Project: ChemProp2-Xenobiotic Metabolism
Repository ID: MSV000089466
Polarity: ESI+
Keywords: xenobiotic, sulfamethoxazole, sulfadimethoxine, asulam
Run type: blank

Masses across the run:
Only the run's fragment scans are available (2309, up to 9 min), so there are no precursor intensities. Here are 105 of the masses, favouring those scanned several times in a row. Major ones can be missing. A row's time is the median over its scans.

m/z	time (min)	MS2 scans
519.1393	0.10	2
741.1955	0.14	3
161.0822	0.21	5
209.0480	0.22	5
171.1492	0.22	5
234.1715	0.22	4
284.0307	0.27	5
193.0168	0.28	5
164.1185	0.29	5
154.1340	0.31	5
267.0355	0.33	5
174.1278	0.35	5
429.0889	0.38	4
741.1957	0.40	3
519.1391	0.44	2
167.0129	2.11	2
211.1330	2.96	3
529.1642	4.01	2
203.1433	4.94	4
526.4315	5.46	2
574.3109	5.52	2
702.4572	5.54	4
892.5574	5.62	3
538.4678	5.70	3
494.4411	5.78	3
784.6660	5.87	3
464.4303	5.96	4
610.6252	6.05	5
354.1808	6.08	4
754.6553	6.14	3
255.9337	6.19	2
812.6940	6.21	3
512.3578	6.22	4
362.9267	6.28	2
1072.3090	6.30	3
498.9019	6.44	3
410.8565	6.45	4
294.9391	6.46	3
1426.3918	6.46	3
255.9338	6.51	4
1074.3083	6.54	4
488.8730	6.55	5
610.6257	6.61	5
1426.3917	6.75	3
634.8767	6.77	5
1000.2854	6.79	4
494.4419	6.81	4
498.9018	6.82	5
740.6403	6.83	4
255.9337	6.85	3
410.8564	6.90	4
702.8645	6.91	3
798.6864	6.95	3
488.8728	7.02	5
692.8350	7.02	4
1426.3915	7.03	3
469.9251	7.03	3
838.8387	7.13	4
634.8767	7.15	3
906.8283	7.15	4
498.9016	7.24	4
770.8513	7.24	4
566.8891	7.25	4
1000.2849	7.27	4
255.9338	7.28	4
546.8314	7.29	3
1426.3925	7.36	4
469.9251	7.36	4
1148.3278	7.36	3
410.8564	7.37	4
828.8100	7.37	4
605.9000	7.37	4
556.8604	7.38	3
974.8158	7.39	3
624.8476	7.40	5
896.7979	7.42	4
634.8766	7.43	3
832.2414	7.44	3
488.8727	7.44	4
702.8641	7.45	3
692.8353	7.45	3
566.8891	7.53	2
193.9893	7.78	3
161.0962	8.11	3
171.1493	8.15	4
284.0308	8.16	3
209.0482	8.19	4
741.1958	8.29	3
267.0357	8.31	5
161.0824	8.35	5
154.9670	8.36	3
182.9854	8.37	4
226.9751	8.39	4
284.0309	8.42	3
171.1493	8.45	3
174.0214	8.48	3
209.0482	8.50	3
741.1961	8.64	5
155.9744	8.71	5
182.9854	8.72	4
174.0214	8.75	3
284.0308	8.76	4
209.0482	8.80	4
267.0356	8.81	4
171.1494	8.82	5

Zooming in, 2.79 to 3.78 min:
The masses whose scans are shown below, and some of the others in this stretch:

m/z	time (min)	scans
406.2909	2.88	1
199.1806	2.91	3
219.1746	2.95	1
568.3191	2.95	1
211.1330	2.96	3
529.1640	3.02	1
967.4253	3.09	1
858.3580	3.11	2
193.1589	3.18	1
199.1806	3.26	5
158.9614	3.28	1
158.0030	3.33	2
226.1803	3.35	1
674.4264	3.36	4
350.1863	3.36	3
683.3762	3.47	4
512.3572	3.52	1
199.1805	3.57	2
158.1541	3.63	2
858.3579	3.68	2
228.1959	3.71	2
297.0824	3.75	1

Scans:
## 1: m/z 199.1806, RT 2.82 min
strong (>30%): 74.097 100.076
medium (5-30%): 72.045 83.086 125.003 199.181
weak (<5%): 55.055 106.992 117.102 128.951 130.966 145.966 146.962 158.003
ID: Ion C11H23N2O+, likely [M+H]+ of C11H22N2O; structure open.
Possible structures for C11H22N2O [M+H]+ (probability):
- 3-cyclohexyl-1,1-diethylurea, CCN(CC)C(=O)NC1CCCCC1 0.20
- none of these 0.80
Peak formulas, by exact mass:
- 72.045 = C3H6NO+
- 74.097 = C4H12N+
- 83.086 = C6H11+
- 100.076 = C5H10NO+ (loss of C6H13N)
- 199.181 = precursor

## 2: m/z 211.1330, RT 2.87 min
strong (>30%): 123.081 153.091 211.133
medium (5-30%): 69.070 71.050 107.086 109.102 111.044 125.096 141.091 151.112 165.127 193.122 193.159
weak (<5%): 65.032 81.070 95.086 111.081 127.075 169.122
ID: Ion formula C12H19O3+; adduct and structure open.
Peak formulas, by exact mass:
- 69.070 = C5H9+
- 71.050 = C4H7O+
- 81.070 = C6H9+
- 95.086 = C7H11+
- 107.086 = C8H11+
- 109.102 = C8H13+
- 111.044 = C6H7O2+
- 111.081 = C7H11O+
- 123.081 = C8H11O+ (loss of C4H8O2)
- 125.096 = C8H13O+ (loss of C4H6O2)
- 127.075 = C7H11O2+ (loss of C5H8O)
- 141.091 = C8H13O2+ (loss of C4H6O)
- 151.112 = C10H15O+ (loss of C2H4O2)
- 153.091 = C9H13O2+ (loss of C3H6O)
- 165.127 = C11H17O+ (loss of CH2O2)
- 169.122 = C10H17O2+ (loss of C2H2O)
- 193.122 = C12H17O2+ (loss of H2O)
- 211.133 = precursor

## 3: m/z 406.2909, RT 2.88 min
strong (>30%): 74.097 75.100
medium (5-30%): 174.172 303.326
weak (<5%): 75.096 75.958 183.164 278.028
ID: Low-mass fragments fit 174.172 C7H20N5+, 74.097 C4H12N+. No formula scored well. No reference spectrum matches.

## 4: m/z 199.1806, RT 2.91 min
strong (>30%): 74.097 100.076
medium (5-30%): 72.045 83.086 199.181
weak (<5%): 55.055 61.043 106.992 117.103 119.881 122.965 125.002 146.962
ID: Ion C11H23N2O+, likely [M+H]+ of C11H22N2O; structure open.
Possible structures for C11H22N2O [M+H]+ (probability):
- 3-cyclohexyl-1,1-diethylurea, CCN(CC)C(=O)NC1CCCCC1 0.20
- none of these 0.80
Peak formulas, by exact mass:
- 72.045 = C3H6NO+
- 74.097 = C4H12N+
- 83.086 = C6H11+
- 100.076 = C5H10NO+ (loss of C6H13N)
- 199.181 = precursor

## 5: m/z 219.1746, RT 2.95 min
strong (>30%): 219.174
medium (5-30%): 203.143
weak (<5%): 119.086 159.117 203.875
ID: Ion C15H23O+, likely [M+H]+ of C15H22O; structure open.
Peak formulas, by exact mass:
- 119.086 = C9H11+
- 159.117 = C12H15+ (loss of C3H8O)
- 203.143 = C14H19O+ (loss of CH4)
- 219.174 = precursor

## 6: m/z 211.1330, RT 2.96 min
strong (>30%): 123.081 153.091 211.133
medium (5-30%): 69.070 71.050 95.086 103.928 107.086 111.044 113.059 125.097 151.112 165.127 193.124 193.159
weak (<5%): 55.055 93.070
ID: Ion formula C12H19O3+; adduct and structure open.
Peak formulas, by exact mass:
- 55.055 = C4H7+
- 69.070 = C5H9+
- 71.050 = C4H7O+
- 93.070 = C7H9+
- 95.086 = C7H11+
- 107.086 = C8H11+
- 111.044 = C6H7O2+
- 113.059 = C6H9O2+ (loss of C6H10O)
- 123.081 = C8H11O+ (loss of C4H8O2)
- 125.097 = C8H13O+ (loss of C4H6O2)
- 151.112 = C10H15O+ (loss of C2H4O2)
- 153.091 = C9H13O2+ (loss of C3H6O)
- 165.127 = C11H17O+ (loss of CH2O2)
- 211.133 = precursor

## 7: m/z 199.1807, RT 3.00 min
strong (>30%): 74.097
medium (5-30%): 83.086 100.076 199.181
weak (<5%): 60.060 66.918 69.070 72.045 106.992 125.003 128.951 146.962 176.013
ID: Ion C11H23N2O+, likely [M+H]+ of C11H22N2O; structure open.
Possible structures for C11H22N2O [M+H]+ (probability):
- 3-cyclohexyl-1,1-diethylurea, CCN(CC)C(=O)NC1CCCCC1 0.27
- none of these 0.73
Peak formulas, by exact mass:
- 72.045 = C3H6NO+
- 74.097 = C4H12N+
- 83.086 = C6H11+
- 100.076 = C5H10NO+ (loss of C6H13N)
- 199.181 = precursor

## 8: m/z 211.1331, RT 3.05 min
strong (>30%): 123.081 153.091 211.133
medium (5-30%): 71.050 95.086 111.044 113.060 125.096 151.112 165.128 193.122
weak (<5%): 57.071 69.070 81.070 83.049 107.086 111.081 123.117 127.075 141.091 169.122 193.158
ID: Ion formula C12H19O3+; adduct and structure open.
Peak formulas, by exact mass:
- 71.050 = C4H7O+
- 95.086 = C7H11+
- 107.086 = C8H11+
- 111.044 = C6H7O2+
- 111.081 = C7H11O+
- 113.060 = C6H9O2+ (loss of C6H10O)
- 123.081 = C8H11O+ (loss of C4H8O2)
- 125.096 = C8H13O+ (loss of C4H6O2)
- 127.075 = C7H11O2+ (loss of C5H8O)
- 141.091 = C8H13O2+ (loss of C4H6O)
- 151.112 = C10H15O+ (loss of C2H4O2)
- 153.091 = C9H13O2+ (loss of C3H6O)
- 165.128 = C11H17O+ (loss of CH2O2)
- 193.122 = C12H17O2+ (loss of H2O)
- 211.133 = precursor

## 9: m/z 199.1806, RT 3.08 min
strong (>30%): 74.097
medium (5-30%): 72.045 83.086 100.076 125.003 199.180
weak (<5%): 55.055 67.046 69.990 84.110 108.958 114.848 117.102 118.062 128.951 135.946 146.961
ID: Ion C11H23N2O+, likely [M+H]+ of C11H22N2O; structure open.
Possible structures for C11H22N2O [M+H]+ (probability):
- 3-cyclohexyl-1,1-diethylurea, CCN(CC)C(=O)NC1CCCCC1 0.20
- none of these 0.80
Peak formulas, by exact mass:
- 72.045 = C3H6NO+
- 74.097 = C4H12N+
- 83.086 = C6H11+
- 100.076 = C5H10NO+ (loss of C6H13N)
- 199.180 = precursor

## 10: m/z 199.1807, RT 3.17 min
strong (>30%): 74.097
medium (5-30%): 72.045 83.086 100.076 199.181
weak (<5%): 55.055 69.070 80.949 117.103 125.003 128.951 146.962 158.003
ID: Ion C11H23N2O+, likely [M+H]+ of C11H22N2O; structure open.
Possible structures for C11H22N2O [M+H]+ (probability):
- 3-cyclohexyl-1,1-diethylurea, CCN(CC)C(=O)NC1CCCCC1 0.20
- none of these 0.80
Peak formulas, by exact mass:
- 72.045 = C3H6NO+
- 74.097 = C4H12N+
- 83.086 = C6H11+
- 100.076 = C5H10NO+ (loss of C6H13N)
- 199.181 = precursor

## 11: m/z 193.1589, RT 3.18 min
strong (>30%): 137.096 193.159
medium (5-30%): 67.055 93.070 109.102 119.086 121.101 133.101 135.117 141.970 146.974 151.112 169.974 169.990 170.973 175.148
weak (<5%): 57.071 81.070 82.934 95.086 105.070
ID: Ion C13H21O+, likely [M+H]+ of C13H20O; structure open.
Possible structures for C13H20O [M+H]+ (probability):
- Ionone, CC(=O)C=CC1C(C)=CCCC1(C)C 0.42
- 3,5,5-trimethyl-6-(2-methylprop-1-enyl)cyclohex-3-en-1-one, CC(C)=CC1C(=O)CC(C)=CC1(C)C 0.04
- none of these 0.54
Peak formulas, by exact mass:
- 67.055 = C5H7+
- 81.070 = C6H9+
- 93.070 = C7H9+
- 95.086 = C7H11+ (loss of C6H10O)
- 105.070 = C8H9+ (loss of C5H12O)
- 109.102 = C8H13+ (loss of C5H8O)
- 119.086 = C9H11+ (loss of C4H10O)
- 121.101 = C9H13+ (loss of C4H8O)
- 133.101 = C10H13+ (loss of C3H8O)
- 135.117 = C10H15+ (loss of C3H6O)
- 137.096 = C9H13O+ (loss of C4H8)
- 151.112 = C10H15O+ (loss of C3H6)
- 175.148 = C13H19+ (loss of H2O)
- 193.159 = precursor

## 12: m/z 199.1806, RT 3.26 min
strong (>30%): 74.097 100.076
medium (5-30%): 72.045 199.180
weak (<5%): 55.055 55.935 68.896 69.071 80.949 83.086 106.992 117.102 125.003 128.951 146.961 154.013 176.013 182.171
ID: Ion C11H23N2O+, likely [M+H]+ of C11H22N2O; structure open.
Possible structures for C11H22N2O [M+H]+ (probability):
- 3-cyclohexyl-1,1-diethylurea, CCN(CC)C(=O)NC1CCCCC1 0.20
- none of these 0.80
Peak formulas, by exact mass:
- 72.045 = C3H6NO+
- 74.097 = C4H12N+
- 83.086 = C6H11+
- 100.076 = C5H10NO+ (loss of C6H13N)
- 199.180 = precursor

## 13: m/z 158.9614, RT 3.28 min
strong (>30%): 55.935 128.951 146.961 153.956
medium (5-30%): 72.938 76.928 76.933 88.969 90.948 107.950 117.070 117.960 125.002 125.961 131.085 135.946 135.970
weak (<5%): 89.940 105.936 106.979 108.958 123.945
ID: Reads as salt cluster ion.

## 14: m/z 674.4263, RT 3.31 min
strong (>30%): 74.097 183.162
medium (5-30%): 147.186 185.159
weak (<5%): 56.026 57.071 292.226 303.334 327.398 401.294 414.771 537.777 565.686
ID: Low-mass fragments fit 74.097 C4H12N+. Ranked ion formulas (unconfirmed): C38H60NO9+, score 0.44. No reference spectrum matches.

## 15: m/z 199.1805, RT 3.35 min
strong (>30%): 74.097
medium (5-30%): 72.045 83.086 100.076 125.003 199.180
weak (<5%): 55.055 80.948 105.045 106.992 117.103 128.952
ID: Ion C11H23N2O+, likely [M+H]+ of C11H22N2O; structure open. Class: Organic carbonic acids and derivatives.
Possible structures for C11H22N2O [M+H]+ (probability):
- 3-cyclohexyl-1,1-diethylurea, CCN(CC)C(=O)NC1CCCCC1 0.20
- none of these 0.80
Peak formulas, by exact mass:
- 72.045 = C3H6NO+
- 74.097 = C4H12N+
- 83.086 = C6H11+
- 100.076 = C5H10NO+ (loss of C6H13N)
- 199.180 = precursor

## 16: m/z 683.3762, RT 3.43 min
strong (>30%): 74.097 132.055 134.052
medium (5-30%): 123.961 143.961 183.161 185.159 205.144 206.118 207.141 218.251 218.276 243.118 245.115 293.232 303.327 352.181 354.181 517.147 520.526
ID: Low-mass fragments fit 132.055 C7H6N3+, 74.097 C4H12N+. No formula scored well. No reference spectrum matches.

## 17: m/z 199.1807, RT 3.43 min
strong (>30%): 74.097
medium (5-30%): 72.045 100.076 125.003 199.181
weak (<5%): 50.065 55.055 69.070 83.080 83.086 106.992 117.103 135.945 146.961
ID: Ion C11H23N2O+, likely [M+H]+ of C11H22N2O; structure open.
Possible structures for C11H22N2O [M+H]+ (probability):
- 3-cyclohexyl-1,1-diethylurea, CCN(CC)C(=O)NC1CCCCC1 0.20
- none of these 0.80
Peak formulas, by exact mass:
- 72.045 = C3H6NO+
- 74.097 = C4H12N+
- 83.086 = C6H11+
- 100.076 = C5H10NO+ (loss of C6H13N)
- 199.181 = precursor

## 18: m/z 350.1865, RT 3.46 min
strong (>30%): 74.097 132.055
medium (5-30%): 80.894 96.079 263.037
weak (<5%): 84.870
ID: Ion formula C21H24N3O2+; adduct and structure open. Another ion of the same compound would help confirm this.
Peak formulas, by exact mass:
- 74.097 = C4H12N+
- 132.055 = C7H6N3+

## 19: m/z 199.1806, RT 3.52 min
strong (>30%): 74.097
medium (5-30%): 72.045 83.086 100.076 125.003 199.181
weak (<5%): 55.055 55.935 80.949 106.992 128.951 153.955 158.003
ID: Ion C11H23N2O+, likely [M+H]+ of C11H22N2O; structure open.
Possible structures for C11H22N2O [M+H]+ (probability):
- 3-cyclohexyl-1,1-diethylurea, CCN(CC)C(=O)NC1CCCCC1 0.20
- none of these 0.80
Peak formulas, by exact mass:
- 72.045 = C3H6NO+
- 74.097 = C4H12N+
- 83.086 = C6H11+
- 100.076 = C5H10NO+ (loss of C6H13N)
- 199.181 = precursor

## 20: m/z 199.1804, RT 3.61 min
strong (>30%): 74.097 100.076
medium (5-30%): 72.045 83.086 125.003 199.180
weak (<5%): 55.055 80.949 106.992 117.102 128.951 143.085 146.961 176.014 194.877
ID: Ion C11H23N2O+, likely [M+H]+ of C11H22N2O; structure open.
Possible structures for C11H22N2O [M+H]+ (probability):
- 3-cyclohexyl-1,1-diethylurea, CCN(CC)C(=O)NC1CCCCC1 0.36
- none of these 0.64
Peak formulas, by exact mass:
- 72.045 = C3H6NO+
- 74.097 = C4H12N+
- 83.086 = C6H11+
- 100.076 = C5H10NO+ (loss of C6H13N)
- 199.180 = precursor

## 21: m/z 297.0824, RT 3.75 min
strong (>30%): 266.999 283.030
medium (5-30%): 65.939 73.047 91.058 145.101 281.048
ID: Reads as iron adduct ion (FeC10H25O4S+).

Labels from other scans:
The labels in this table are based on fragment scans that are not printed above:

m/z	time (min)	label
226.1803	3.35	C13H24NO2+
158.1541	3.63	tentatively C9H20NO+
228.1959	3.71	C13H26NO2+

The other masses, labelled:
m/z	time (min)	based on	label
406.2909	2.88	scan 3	unknown
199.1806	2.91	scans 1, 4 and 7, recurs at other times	probably C11H22N2O [M+H]+ (perhaps background, or a peak's tail)
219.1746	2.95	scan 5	probably C15H22O [M+H]+
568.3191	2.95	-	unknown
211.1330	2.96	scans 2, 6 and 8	C12H19O3+
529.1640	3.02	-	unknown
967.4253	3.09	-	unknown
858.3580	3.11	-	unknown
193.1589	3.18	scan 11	probably C13H20O [M+H]+
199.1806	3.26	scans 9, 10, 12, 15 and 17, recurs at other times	probably C11H22N2O [M+H]+ (perhaps background, or a peak's tail)
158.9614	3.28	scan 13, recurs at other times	probably a salt cluster ion (perhaps background, or a peak's tail)
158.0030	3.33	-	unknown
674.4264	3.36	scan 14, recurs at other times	unknown (perhaps background, or a peak's tail)
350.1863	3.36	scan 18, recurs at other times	probably C21H24N3O2+ (perhaps background, or a peak's tail)
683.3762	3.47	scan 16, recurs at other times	unknown (perhaps background, or a peak's tail)
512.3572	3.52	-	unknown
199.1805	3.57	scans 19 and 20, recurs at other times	probably C11H22N2O [M+H]+ (perhaps background, or a peak's tail)
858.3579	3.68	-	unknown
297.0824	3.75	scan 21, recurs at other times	probably an iron adduct ion (perhaps background, or a peak's tail)